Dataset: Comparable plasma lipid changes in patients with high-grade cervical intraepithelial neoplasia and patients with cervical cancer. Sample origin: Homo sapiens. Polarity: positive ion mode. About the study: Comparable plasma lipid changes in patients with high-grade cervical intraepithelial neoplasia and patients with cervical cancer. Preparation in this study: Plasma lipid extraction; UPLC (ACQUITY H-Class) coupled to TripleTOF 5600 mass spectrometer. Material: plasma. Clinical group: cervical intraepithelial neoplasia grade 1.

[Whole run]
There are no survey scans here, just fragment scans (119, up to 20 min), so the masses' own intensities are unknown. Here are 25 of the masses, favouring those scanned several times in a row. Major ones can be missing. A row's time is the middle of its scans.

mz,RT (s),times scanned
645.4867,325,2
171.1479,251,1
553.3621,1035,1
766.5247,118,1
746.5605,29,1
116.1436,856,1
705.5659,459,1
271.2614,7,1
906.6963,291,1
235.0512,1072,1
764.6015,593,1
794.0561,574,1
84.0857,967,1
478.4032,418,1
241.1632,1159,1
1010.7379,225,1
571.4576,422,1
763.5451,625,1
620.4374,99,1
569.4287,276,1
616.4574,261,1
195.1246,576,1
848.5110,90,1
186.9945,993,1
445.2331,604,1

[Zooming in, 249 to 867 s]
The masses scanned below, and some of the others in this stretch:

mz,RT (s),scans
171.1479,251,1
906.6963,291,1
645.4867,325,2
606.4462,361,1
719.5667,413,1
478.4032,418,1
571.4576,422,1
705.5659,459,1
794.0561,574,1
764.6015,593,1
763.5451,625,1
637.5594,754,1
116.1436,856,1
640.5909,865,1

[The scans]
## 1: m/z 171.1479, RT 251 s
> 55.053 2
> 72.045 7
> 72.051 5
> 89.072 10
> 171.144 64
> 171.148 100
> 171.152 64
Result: Ion formula probably C9H19N2O+. Confidence 0.59.
Ranked candidates for C9H18N2O [M+H]+: 3-Cyclohexyl-1,1-dimethylurea, CN(C)C(=O)NC1CCCCC1 25%; 1-Cyclohexyl-3-ethylurea, CCNC(=O)NC1CCCCC1 4%; none of these 71%
Assigned peaks: m/z 55.053 C4H7+; m/z 72.045 C3H6NO+ (loss of C6H13N); m/z 89.072 C3H9N2O+ (loss of C6H10); m/z 171.148 C9H19N2O+ precursor

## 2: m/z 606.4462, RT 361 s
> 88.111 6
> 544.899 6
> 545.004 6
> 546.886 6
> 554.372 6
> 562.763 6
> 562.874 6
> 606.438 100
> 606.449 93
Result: Ion formula probably C32H65NO7P+. This scan alone may not settle the call.

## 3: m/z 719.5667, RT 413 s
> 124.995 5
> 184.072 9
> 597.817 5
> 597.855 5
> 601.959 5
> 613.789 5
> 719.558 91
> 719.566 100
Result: Ion formula probably C39H80N2O7P+. This scan alone may not settle the call.

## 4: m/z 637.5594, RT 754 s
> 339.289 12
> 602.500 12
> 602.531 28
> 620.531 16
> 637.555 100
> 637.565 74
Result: Likely inorganic or metal-containing ion. Confidence 0.80.

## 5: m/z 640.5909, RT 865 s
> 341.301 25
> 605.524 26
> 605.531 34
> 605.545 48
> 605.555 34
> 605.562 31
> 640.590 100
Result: Ion formula probably C39H78NO5+. This scan alone may not settle the call.

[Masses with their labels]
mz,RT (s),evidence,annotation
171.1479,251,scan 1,tentatively C9H19N2O+
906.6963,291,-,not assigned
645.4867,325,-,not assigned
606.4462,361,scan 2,tentatively C32H65NO7P+
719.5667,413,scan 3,tentatively C39H80N2O7P+
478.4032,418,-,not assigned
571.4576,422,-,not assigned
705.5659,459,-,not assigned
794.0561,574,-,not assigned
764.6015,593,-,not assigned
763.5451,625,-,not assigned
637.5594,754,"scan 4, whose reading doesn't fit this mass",not assigned
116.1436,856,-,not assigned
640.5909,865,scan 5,tentatively C39H78NO5+